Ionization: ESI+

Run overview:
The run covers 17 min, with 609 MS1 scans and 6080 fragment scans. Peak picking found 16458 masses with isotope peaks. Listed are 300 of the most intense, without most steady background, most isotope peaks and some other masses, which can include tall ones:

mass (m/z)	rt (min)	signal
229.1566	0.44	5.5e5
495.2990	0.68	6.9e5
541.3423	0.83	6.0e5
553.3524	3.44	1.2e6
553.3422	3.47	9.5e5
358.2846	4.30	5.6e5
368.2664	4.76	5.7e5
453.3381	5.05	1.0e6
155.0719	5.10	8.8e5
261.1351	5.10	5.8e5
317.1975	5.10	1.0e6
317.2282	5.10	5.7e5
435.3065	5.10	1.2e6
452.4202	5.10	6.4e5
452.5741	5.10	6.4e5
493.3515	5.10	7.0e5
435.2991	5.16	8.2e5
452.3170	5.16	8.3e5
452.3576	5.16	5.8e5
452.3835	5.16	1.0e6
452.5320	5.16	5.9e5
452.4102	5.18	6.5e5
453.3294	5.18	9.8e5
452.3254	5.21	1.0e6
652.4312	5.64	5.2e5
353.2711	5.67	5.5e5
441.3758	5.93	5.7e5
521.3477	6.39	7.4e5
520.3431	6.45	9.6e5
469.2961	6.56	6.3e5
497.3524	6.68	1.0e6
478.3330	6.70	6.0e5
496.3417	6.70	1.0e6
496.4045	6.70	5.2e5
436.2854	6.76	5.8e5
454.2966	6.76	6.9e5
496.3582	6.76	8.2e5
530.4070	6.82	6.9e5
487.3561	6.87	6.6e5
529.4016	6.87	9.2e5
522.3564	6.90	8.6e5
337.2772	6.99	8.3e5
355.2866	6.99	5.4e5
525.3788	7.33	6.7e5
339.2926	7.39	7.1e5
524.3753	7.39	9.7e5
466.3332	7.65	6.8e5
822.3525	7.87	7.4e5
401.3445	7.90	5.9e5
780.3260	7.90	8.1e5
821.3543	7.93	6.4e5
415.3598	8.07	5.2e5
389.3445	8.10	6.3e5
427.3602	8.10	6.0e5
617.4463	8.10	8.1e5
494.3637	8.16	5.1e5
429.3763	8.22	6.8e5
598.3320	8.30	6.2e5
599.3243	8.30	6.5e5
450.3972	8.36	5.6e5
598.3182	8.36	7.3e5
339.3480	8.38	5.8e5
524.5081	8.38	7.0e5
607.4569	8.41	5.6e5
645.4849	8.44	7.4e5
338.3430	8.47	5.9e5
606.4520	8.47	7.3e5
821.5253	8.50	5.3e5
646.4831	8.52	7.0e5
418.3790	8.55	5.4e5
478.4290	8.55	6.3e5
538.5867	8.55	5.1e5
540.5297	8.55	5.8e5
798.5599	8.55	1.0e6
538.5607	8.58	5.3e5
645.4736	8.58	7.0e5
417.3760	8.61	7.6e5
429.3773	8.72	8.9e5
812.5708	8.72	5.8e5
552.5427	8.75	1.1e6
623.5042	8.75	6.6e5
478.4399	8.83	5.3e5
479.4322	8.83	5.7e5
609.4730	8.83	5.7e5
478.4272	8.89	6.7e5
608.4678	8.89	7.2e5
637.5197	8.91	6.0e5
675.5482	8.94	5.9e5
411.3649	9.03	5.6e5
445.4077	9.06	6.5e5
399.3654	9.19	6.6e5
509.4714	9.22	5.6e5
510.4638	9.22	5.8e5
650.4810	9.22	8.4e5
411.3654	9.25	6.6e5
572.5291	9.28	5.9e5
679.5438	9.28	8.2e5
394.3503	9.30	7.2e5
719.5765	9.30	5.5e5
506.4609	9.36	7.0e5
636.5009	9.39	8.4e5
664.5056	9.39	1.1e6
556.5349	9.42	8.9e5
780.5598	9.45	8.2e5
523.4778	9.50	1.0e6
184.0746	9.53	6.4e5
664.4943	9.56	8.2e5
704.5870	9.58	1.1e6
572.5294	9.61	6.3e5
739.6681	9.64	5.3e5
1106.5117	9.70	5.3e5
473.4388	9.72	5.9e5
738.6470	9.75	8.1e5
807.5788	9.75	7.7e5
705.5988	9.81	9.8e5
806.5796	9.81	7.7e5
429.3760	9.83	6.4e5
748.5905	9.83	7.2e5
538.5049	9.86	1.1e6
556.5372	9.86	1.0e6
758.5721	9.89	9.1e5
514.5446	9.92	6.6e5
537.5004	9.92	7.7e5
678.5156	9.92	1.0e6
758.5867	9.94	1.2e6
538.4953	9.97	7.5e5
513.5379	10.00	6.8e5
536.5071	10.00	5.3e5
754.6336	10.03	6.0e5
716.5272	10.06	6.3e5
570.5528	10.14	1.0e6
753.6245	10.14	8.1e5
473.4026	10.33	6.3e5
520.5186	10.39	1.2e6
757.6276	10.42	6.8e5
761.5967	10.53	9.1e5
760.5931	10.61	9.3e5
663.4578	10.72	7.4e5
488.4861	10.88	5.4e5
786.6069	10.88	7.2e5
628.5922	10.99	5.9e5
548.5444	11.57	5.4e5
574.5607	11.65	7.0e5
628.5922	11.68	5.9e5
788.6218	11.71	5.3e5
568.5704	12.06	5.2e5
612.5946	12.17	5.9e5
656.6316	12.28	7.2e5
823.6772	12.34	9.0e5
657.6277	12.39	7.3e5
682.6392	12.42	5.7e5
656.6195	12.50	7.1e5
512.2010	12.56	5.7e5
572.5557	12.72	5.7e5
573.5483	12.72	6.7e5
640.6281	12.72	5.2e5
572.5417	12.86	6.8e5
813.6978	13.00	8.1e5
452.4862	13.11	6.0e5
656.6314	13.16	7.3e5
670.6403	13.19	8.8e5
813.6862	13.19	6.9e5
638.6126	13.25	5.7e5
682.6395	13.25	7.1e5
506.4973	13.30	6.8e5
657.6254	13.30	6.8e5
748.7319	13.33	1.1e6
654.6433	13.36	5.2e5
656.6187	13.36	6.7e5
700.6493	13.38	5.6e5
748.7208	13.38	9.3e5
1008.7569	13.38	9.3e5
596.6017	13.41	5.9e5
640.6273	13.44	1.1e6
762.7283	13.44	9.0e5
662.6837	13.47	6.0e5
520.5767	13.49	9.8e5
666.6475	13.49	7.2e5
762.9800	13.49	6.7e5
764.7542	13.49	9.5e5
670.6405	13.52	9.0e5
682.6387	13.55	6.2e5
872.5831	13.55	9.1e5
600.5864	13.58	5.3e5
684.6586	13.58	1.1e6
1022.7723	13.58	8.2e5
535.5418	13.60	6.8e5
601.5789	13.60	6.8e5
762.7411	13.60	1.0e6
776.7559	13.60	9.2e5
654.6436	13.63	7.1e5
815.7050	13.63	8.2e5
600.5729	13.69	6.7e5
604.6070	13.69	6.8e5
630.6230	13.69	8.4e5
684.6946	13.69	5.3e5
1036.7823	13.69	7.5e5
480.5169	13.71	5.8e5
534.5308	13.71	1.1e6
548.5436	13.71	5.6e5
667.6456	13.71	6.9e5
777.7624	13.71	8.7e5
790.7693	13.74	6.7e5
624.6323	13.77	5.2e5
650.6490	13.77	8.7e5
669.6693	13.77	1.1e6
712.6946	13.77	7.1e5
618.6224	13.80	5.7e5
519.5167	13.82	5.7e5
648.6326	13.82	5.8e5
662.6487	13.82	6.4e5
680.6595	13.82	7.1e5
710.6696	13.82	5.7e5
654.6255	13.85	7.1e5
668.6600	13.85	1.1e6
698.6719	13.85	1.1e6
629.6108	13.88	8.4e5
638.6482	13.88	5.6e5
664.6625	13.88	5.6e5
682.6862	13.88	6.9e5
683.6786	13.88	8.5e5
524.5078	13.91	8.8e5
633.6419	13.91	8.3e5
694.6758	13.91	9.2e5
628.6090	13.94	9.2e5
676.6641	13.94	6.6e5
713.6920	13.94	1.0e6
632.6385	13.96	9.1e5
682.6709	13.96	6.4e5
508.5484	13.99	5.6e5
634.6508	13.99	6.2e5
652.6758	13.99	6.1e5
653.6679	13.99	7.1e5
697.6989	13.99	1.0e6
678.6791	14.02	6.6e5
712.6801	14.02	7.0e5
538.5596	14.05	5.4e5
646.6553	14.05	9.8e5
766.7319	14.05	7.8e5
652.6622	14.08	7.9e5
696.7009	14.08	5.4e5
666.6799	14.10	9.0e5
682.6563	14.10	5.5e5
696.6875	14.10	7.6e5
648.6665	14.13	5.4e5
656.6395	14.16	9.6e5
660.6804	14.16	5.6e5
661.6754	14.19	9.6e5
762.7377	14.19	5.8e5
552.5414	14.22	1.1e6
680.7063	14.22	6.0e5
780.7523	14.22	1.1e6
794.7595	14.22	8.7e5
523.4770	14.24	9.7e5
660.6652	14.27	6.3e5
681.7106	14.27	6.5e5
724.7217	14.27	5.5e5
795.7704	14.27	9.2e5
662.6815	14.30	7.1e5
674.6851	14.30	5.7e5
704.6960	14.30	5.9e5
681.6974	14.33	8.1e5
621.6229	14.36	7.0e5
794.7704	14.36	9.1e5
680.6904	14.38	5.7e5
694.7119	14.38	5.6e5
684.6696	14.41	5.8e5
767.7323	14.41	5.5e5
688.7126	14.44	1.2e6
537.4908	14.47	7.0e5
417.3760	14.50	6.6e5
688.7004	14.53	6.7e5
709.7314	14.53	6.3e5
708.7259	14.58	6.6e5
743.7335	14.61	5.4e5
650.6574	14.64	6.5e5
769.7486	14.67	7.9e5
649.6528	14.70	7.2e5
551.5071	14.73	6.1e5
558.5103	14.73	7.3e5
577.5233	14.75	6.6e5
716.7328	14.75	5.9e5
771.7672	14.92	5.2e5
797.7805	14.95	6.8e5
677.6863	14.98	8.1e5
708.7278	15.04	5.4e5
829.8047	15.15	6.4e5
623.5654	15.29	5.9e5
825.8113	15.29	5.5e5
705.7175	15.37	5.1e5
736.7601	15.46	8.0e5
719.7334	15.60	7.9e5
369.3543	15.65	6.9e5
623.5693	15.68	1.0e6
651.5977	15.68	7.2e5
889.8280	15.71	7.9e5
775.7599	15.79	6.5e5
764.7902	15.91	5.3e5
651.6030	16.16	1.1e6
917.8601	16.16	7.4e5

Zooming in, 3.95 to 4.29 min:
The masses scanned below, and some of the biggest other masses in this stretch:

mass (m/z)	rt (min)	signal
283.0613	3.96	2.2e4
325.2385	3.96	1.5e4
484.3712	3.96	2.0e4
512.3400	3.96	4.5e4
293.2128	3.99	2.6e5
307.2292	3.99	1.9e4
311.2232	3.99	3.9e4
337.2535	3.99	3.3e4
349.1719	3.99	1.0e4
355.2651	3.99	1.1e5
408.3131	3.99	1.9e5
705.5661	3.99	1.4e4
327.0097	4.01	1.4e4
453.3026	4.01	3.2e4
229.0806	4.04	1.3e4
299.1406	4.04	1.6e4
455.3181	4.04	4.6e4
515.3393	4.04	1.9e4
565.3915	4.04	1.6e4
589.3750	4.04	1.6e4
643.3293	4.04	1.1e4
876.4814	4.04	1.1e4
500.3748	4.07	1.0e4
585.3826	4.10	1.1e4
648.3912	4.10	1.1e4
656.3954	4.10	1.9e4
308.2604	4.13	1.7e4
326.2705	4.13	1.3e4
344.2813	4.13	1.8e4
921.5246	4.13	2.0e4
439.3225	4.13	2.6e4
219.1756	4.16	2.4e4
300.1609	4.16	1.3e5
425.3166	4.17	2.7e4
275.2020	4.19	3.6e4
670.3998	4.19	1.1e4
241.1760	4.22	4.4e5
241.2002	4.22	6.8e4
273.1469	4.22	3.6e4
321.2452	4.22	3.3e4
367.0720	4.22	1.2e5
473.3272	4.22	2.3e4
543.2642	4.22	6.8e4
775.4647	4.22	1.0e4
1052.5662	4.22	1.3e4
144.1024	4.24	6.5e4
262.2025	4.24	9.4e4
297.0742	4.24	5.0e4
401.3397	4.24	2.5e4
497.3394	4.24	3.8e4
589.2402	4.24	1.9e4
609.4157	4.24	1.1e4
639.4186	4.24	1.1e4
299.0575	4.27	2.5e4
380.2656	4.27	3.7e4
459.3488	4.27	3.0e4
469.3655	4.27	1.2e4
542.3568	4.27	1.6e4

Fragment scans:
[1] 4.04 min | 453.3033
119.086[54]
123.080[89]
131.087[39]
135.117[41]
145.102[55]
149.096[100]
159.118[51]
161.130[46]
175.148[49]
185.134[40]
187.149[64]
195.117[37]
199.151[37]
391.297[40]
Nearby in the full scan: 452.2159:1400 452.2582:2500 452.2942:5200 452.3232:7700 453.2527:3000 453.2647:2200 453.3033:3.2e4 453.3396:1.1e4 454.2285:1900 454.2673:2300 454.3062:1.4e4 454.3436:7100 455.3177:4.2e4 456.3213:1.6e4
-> Fragments with one fitting formula: 159.118 C12H15+, 145.102 C11H13+, 135.117 C10H15+, 131.087 C10H11+, 119.086 C9H11+. No formula scored well. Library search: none.

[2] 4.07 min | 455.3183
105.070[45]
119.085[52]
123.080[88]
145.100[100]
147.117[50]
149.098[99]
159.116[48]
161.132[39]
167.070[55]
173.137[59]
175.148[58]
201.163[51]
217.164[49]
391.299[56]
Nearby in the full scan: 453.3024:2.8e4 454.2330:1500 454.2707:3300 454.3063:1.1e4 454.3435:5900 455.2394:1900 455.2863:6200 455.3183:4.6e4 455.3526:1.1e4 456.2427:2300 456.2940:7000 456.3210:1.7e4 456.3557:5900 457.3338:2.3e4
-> Ion formula probably C29H43O4+. Confidence 0.89.
Peak formulas, by exact mass: m/z 391.299 C28H39O+ (CH2O2 + H2O lost); m/z 201.163 C15H21+; m/z 175.148 C13H19+; m/z 167.070 C9H11O3+; m/z 161.132 C12H17+; m/z 147.117 C11H15+; m/z 123.080 C8H11O+; m/z 105.070 C8H9+

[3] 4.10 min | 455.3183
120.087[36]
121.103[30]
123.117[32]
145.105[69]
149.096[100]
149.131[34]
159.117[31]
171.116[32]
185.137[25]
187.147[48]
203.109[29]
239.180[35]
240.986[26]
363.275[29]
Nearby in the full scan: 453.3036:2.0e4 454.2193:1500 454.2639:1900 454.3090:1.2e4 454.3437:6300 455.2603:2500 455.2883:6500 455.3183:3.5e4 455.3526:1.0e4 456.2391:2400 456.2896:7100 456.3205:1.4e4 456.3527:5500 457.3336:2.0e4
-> Ion formula probably C29H43O4+.

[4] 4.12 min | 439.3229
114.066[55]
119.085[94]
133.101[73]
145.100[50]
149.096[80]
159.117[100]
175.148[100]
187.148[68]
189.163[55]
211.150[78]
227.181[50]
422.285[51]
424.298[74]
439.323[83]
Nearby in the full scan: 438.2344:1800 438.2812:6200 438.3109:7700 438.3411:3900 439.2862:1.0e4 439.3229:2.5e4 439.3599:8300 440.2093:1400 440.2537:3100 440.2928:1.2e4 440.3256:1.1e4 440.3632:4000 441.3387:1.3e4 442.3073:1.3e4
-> Ion formula probably C29H43O3+. Confidence 0.90.
Peak formulas, by exact mass: m/z 439.323 precursor; m/z 424.298 C28H40O3+•; m/z 227.181 C17H23+; m/z 187.148 C14H19+; m/z 175.148 C13H19+; m/z 159.117 C12H15+; m/z 149.096 C10H13O+; m/z 133.101 C10H13+; m/z 119.085 C9H11+

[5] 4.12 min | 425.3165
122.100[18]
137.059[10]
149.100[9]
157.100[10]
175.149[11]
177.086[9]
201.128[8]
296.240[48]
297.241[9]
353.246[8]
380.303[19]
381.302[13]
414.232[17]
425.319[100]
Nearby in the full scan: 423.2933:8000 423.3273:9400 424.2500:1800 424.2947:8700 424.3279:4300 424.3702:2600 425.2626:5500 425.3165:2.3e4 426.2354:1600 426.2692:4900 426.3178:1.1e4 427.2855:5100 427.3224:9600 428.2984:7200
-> No formula scored well. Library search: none.

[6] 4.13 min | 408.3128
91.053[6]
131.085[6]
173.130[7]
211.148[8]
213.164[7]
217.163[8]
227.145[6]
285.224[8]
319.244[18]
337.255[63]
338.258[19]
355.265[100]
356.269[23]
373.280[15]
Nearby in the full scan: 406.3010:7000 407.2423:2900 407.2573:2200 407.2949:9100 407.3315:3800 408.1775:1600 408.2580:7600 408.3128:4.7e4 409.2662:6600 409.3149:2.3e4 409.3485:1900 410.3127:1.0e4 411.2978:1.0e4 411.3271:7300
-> [M+NH4]+ of C24H38O4; a weak lead is 7alpha-hydroxy-3-oxo-5beta-cholan-24-oate, CC(CCC(=O)O)C1CCC2C3C(O)CC4CC(=O)CCC4(C)C3CCC12C or something close to it. Confidence 0.65. Class: Steroids and steroid derivatives.
Possible structures for C24H38O4 [M+NH4]+ (probability): 7alpha-hydroxy-3-oxo-5beta-cholan-24-oate, CC(CCC(=O)O)C1CCC2C3C(O)CC4CC(=O)CCC4(C)C3CCC12C 39%; 12alpha-hydroxy-3-oxo-5beta-cholan-24-oate, CC(CCC(=O)O)C1CCC2C3CCC4CC(=O)CCC4(C)C3CC(O)C12C 24%; 3beta-Hydroxy-11-oxo-5beta-cholan-24-oic Acid, CC(CCC(=O)O)C1CCC2C3CCC4CC(O)CCC4(C)C3C(=O)CC12C 6%; CC(CCC(=O)O)C1CCC2C3CC(=O)C4CC(O)CCC4(C)C3CCC12C 5%; something else 26%
Peak formulas, by exact mass: m/z 355.265 C24H35O2+ (2 H2O + NH3 lost); m/z 337.255 C24H33O+; m/z 319.244 C24H31+; m/z 213.164 C16H21+; m/z 211.148 C16H19+; m/z 131.085 C10H11+

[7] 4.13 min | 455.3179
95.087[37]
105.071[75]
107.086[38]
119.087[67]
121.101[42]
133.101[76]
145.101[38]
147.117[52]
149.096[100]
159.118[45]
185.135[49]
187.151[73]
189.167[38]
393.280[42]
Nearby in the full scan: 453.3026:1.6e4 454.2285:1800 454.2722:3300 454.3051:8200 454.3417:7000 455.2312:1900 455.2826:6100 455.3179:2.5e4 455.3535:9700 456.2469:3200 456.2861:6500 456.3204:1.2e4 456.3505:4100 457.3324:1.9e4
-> Ion formula probably C29H43O4+.

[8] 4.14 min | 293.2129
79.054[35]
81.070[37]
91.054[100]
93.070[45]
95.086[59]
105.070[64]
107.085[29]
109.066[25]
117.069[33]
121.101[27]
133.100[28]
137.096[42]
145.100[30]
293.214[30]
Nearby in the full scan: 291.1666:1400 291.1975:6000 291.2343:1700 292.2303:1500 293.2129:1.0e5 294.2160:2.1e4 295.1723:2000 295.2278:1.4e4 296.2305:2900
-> Composition C18H29O3+; not identified further. Confidence 0.99.
Peak formulas, by exact mass: m/z 293.214 precursor; m/z 137.096 C9H13O+; m/z 121.101 C9H13+; m/z 117.069 C9H9+; m/z 107.085 C8H11+; m/z 105.070 C8H9+; m/z 95.086 C7H11+; m/z 93.070 C7H9+; m/z 91.054 C7H7+; m/z 81.070 C6H9+; m/z 79.054 C6H7+

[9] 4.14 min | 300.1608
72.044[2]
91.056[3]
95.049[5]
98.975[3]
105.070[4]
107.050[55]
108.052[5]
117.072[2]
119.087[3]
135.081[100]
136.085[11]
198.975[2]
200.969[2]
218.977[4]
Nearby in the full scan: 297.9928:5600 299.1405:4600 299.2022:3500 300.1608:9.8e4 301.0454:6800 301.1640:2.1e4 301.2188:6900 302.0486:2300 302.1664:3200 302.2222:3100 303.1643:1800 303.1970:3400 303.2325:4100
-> Ion formula probably C18H22NO3+. Confidence 0.69.
Peak formulas, by exact mass: m/z 135.081 C9H11O+; m/z 107.050 C7H7O+; m/z 105.070 C8H9+; m/z 95.049 C6H7O+

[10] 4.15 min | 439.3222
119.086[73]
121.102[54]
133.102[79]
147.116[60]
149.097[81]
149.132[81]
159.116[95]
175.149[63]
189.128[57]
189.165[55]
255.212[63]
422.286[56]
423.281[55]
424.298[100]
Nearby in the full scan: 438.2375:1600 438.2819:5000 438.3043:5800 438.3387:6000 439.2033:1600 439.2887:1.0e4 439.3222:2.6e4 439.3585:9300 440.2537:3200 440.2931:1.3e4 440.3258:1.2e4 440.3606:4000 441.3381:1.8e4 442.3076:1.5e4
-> Ion formula probably C29H43O3+. Confidence 0.80.
Peak formulas, by exact mass: m/z 424.298 C28H40O3+•; m/z 255.212 C19H27+; m/z 189.165 C14H21+; m/z 189.128 C13H17O+; m/z 175.149 C13H19+; m/z 159.116 C12H15+; m/z 149.132 C11H17+; m/z 149.097 C10H13O+; m/z 147.116 C11H15+; m/z 133.102 C10H13+; m/z 121.102 C9H13+; m/z 119.086 C9H11+

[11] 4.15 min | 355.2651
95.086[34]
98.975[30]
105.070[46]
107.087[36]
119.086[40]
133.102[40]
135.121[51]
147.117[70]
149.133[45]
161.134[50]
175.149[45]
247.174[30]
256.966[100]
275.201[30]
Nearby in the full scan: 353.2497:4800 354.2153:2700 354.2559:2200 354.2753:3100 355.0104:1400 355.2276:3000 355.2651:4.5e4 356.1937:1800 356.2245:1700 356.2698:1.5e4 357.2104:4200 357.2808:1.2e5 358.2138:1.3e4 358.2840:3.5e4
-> Composition C24H35O2+; not identified further. May be an in-source fragment. Confidence 0.92.
Peak formulas, by exact mass: m/z 275.201 C18H27O2+ (C6H8 lost); m/z 175.149 C13H19+; m/z 161.134 C12H17+; m/z 149.133 C11H17+; m/z 147.117 C11H15+; m/z 133.102 C10H13+; m/z 119.086 C9H11+; m/z 105.070 C8H9+; m/z 95.086 C7H11+

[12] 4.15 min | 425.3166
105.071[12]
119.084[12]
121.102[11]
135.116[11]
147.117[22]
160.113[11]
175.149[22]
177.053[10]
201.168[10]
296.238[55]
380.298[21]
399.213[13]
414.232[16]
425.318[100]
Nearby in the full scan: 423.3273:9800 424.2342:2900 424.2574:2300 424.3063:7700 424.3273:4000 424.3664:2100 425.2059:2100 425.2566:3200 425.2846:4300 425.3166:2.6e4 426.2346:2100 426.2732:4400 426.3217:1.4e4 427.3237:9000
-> Fragments with one fitting formula: 160.113 C11H14N+, 121.102 C9H13+, 105.071 C8H9+. No formula scored well. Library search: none.

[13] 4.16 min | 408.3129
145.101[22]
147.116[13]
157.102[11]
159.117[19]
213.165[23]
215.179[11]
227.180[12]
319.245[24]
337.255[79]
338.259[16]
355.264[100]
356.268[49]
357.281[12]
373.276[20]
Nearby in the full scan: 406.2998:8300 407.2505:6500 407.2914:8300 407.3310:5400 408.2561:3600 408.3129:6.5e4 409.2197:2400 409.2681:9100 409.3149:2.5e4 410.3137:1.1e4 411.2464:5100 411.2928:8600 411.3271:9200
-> [M+NH4]+ of C24H38O4; a weak lead is 7alpha-hydroxy-3-oxo-5beta-cholan-24-oate, CC(CCC(=O)O)C1CCC2C3C(O)CC4CC(=O)CCC4(C)C3CCC12C or something close to it. Confidence 0.65. Class: Steroids and steroid derivatives.
Possible structures for C24H38O4 [M+NH4]+ (probability): 7alpha-hydroxy-3-oxo-5beta-cholan-24-oate, CC(CCC(=O)O)C1CCC2C3C(O)CC4CC(=O)CCC4(C)C3CCC12C 40%; 12alpha-hydroxy-3-oxo-5beta-cholan-24-oate, CC(CCC(=O)O)C1CCC2C3CCC4CC(=O)CCC4(C)C3CC(O)C12C 24%; 3beta-Hydroxy-11-oxo-5beta-cholan-24-oic Acid, CC(CCC(=O)O)C1CCC2C3CCC4CC(O)CCC4(C)C3C(=O)CC12C 6%; CC(CCC(=O)O)C1CCC2C3CC(=O)C4CC(O)CCC4(C)C3CCC12C 5%; something else 25%
Peak formulas, by exact mass: m/z 373.276 C24H37O3+ (H2O + NH3 lost); m/z 355.264 C24H35O2+ (2 H2O + NH3 lost); m/z 337.255 C24H33O+; m/z 319.245 C24H31+; m/z 215.179 C16H23+; m/z 213.165 C16H21+; m/z 159.117 C12H15+; m/z 157.102 C12H13+; m/z 147.116 C11H15+; m/z 145.101 C11H13+

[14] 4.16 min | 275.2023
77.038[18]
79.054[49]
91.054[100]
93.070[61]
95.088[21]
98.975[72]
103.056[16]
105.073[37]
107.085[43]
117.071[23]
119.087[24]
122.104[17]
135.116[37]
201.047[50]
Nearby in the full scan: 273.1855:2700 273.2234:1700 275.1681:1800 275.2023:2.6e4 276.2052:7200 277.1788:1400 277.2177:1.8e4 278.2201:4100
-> Composition C18H27O2+; not identified further.

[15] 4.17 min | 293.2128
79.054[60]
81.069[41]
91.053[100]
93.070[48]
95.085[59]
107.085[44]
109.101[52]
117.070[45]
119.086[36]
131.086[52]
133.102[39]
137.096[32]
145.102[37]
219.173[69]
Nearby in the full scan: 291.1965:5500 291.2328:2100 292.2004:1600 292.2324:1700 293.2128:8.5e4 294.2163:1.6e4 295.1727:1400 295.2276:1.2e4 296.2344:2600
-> Composition C18H29O3+; not identified further. Confidence 0.99.
Peak formulas, by exact mass: m/z 145.102 C11H13+; m/z 137.096 C9H13O+; m/z 133.102 C10H13+; m/z 131.086 C10H11+; m/z 119.086 C9H11+; m/z 117.070 C9H9+; m/z 109.101 C8H13+; m/z 107.085 C8H11+; m/z 95.085 C7H11+; m/z 93.070 C7H9+; m/z 79.054 C6H7+

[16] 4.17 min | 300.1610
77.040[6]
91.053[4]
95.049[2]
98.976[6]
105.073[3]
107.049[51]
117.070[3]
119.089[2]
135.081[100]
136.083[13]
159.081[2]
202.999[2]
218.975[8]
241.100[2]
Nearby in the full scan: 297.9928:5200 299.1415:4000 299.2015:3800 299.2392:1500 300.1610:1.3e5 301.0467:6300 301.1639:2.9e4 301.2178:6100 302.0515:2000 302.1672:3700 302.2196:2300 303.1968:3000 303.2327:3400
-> Ion formula probably C18H22NO3+. Confidence 0.69.
Peak formulas, by exact mass: m/z 135.081 C9H11O+; m/z 107.049 C7H7O+

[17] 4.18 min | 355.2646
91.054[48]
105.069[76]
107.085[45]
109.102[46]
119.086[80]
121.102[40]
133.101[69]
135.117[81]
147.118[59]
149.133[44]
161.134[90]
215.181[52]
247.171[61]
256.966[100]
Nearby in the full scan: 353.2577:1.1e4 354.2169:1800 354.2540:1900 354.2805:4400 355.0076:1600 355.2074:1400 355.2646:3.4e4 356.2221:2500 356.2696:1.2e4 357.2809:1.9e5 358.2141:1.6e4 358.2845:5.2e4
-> C24H35O2+; most likely C24H38O4 as [M+H-2H2O]+. No structure assigned. Confidence 0.87. Class: Steroids and steroid derivatives.
Possible structures for C24H38O4 [M+H-2H2O]+ (probability): 3alpha,12beta-Dihydroxy-5beta-chol-9(11)-en-24-oic Acid, CC(CCC(=O)O)C1CCC2C3CCC4CC(O)CCC4(C)C3=CC(O)C12C 7%; CC(CCC(=O)O)C1CCC2C3C(O)CC4CCC=CC4(C)C3CC(O)C12C 3%; something else 90%
Peak formulas, by exact mass: m/z 247.171 C16H23O2+; m/z 215.181 C16H23+; m/z 161.134 C12H17+; m/z 149.133 C11H17+; m/z 147.118 C11H15+; m/z 135.117 C10H15+; m/z 133.101 C10H13+; m/z 121.102 C9H13+; m/z 119.086 C9H11+; m/z 109.102 C8H13+; m/z 107.085 C8H11+; m/z 105.069 C8H9+; m/z 91.054 C7H7+

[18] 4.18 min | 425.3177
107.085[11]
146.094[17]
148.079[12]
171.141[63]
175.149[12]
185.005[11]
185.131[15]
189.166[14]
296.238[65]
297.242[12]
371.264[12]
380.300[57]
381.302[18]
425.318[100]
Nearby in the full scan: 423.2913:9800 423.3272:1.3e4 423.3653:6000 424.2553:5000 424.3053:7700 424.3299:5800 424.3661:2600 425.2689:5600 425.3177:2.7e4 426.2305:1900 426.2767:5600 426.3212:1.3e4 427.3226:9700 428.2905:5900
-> No formula scored well. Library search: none.

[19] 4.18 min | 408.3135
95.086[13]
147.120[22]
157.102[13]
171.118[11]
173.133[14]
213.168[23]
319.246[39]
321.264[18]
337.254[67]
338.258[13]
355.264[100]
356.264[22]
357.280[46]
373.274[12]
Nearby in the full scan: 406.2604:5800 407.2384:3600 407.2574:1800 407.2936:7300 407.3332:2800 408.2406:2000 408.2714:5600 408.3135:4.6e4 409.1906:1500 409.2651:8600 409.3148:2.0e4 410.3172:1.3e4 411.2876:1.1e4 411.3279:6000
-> C24H42NO4+; most likely C24H38O4 as [M+NH4]+. No structure assigned. Confidence 0.87. Class: Steroids and steroid derivatives.
Possible structures for C24H38O4 [M+NH4]+ (probability): 7alpha-hydroxy-3-oxo-5beta-cholan-24-oate, CC(CCC(=O)O)C1CCC2C3C(O)CC4CC(=O)CCC4(C)C3CCC12C 26%; 12alpha-hydroxy-3-oxo-5beta-cholan-24-oate, CC(CCC(=O)O)C1CCC2C3CCC4CC(=O)CCC4(C)C3CC(O)C12C 9%; 3a,7k-chenodeoxy-cholic-acid, CC(CCC(=O)O)C1CCC2C3C(=O)CC4CC(O)CCC4(C)C3CCC12C 9%; something else 56%
Peak formulas, by exact mass: m/z 373.274 C24H37O3+ (H2O + NH3 lost); m/z 355.264 C24H35O2+ (2 H2O + NH3 lost); m/z 337.254 C24H33O+; m/z 173.133 C13H17+; m/z 171.118 C13H15+; m/z 157.102 C12H13+; m/z 95.086 C7H11+

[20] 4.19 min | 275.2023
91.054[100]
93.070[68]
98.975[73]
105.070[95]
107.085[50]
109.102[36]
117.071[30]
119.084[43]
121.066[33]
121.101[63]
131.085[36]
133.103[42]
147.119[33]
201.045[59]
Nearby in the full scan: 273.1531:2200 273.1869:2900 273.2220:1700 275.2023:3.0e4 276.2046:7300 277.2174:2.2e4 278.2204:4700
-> Composition C18H27O2+; not identified further.

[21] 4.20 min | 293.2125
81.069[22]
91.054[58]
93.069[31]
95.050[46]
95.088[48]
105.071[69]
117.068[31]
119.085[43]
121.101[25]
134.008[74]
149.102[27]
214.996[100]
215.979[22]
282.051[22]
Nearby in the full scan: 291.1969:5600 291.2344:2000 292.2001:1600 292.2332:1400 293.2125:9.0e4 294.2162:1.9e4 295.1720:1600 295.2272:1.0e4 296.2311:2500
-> Ion formula probably C18H29O3+.

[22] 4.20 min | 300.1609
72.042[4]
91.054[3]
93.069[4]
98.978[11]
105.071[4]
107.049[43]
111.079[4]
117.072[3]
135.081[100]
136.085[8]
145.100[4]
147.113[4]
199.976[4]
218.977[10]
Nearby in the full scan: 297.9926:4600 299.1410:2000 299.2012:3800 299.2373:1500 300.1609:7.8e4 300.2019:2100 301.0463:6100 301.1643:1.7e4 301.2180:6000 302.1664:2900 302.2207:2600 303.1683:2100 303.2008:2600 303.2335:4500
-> Ion formula probably C18H22NO3+. Confidence 0.69.
Peak formulas, by exact mass: m/z 135.081 C9H11O+; m/z 107.049 C7H7O+; m/z 105.071 C8H9+

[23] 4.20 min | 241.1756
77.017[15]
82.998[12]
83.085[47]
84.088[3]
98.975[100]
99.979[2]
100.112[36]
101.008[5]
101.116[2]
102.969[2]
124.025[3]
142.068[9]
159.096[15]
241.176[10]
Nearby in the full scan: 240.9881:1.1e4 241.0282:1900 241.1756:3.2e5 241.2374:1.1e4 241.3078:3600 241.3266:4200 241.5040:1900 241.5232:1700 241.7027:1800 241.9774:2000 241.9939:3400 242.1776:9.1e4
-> Fragments with one fitting formula: 100.112 C6H14N+. No formula scored well. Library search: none.

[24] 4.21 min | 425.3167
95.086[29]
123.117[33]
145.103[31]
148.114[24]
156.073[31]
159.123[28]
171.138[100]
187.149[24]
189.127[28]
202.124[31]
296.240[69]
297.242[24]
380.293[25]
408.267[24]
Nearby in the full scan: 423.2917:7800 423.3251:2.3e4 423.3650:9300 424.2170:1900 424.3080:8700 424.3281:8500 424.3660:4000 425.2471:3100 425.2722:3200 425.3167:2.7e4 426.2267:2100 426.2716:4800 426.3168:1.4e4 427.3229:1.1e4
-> Neutral losses: CH3NO to 380.293. Fragments with one fitting formula: 123.117 C9H15+, 95.086 C7H11+. No formula scored well. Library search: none.

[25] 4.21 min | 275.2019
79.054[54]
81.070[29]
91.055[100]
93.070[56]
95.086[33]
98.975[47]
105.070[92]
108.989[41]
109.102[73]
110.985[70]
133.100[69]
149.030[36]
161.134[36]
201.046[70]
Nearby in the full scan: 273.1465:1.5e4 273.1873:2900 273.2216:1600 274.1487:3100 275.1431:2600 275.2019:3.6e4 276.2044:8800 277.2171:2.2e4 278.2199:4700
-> Composition C18H27O2+; not identified further.

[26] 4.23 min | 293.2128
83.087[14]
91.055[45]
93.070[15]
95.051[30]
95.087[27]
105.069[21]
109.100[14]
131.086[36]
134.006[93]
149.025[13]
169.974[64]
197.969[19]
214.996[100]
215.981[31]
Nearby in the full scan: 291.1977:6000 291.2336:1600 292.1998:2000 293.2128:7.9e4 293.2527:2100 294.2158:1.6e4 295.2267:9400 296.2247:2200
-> Ion formula probably C18H29O3+. Much of the strong signal is not assigned to this ion.

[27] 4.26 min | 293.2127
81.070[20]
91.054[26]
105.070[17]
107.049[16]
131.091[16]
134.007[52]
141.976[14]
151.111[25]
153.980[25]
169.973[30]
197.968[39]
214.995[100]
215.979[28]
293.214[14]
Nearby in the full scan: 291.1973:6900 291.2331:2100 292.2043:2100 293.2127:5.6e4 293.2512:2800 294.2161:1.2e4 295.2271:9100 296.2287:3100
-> Ion formula probably C18H29O3+. This scan alone may not settle the call. Much of the strong signal is not assigned to this ion.

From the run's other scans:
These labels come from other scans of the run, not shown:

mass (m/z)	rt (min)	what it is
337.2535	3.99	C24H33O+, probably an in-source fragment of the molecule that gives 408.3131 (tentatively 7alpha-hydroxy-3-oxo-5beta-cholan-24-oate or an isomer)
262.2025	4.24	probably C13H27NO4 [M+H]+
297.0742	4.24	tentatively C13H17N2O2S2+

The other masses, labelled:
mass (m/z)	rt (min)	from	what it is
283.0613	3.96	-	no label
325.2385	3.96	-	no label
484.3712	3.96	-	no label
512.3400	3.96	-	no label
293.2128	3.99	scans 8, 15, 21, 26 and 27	C18H29O3+
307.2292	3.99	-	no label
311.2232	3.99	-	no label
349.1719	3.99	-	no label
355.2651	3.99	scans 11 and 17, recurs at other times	probably C24H38O4 [M+H-2H2O]+ (perhaps background, or a peak's tail)
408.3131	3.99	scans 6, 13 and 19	tentatively 7alpha-hydroxy-3-oxo-5beta-cholan-24-oate or an isomer, C24H38O4 [M+NH4]+
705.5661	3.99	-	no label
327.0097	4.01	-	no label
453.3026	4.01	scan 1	no label
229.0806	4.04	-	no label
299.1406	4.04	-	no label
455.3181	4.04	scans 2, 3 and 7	tentatively C29H43O4+
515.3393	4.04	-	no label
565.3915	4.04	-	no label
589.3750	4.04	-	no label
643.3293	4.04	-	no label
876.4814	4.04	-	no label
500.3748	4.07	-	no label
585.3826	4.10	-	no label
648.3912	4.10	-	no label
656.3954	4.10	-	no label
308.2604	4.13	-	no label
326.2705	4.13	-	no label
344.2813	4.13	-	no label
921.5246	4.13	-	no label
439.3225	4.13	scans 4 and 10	tentatively C29H43O3+
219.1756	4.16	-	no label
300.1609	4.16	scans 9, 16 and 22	tentatively C18H22NO3+
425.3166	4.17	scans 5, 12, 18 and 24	no label
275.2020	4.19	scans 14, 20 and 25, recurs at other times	probably C18H27O2+ (perhaps background, or a peak's tail)
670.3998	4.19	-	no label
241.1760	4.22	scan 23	no label
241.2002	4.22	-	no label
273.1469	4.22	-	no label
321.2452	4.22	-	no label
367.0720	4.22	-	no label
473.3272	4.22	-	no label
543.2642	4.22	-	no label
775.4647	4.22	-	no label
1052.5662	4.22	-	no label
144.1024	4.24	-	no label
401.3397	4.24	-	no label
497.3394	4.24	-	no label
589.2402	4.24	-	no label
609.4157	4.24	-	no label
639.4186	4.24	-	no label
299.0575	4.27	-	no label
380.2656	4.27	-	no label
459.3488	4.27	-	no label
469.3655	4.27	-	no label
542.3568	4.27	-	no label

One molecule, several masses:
- At 3.99 min, 2 masses probably come from one molecule, tentatively 7alpha-hydroxy-3-oxo-5beta-cholan-24-oate or an isomer (C24H38O4): 408.3131 [M+NH4]+ and 337.2535 fragment.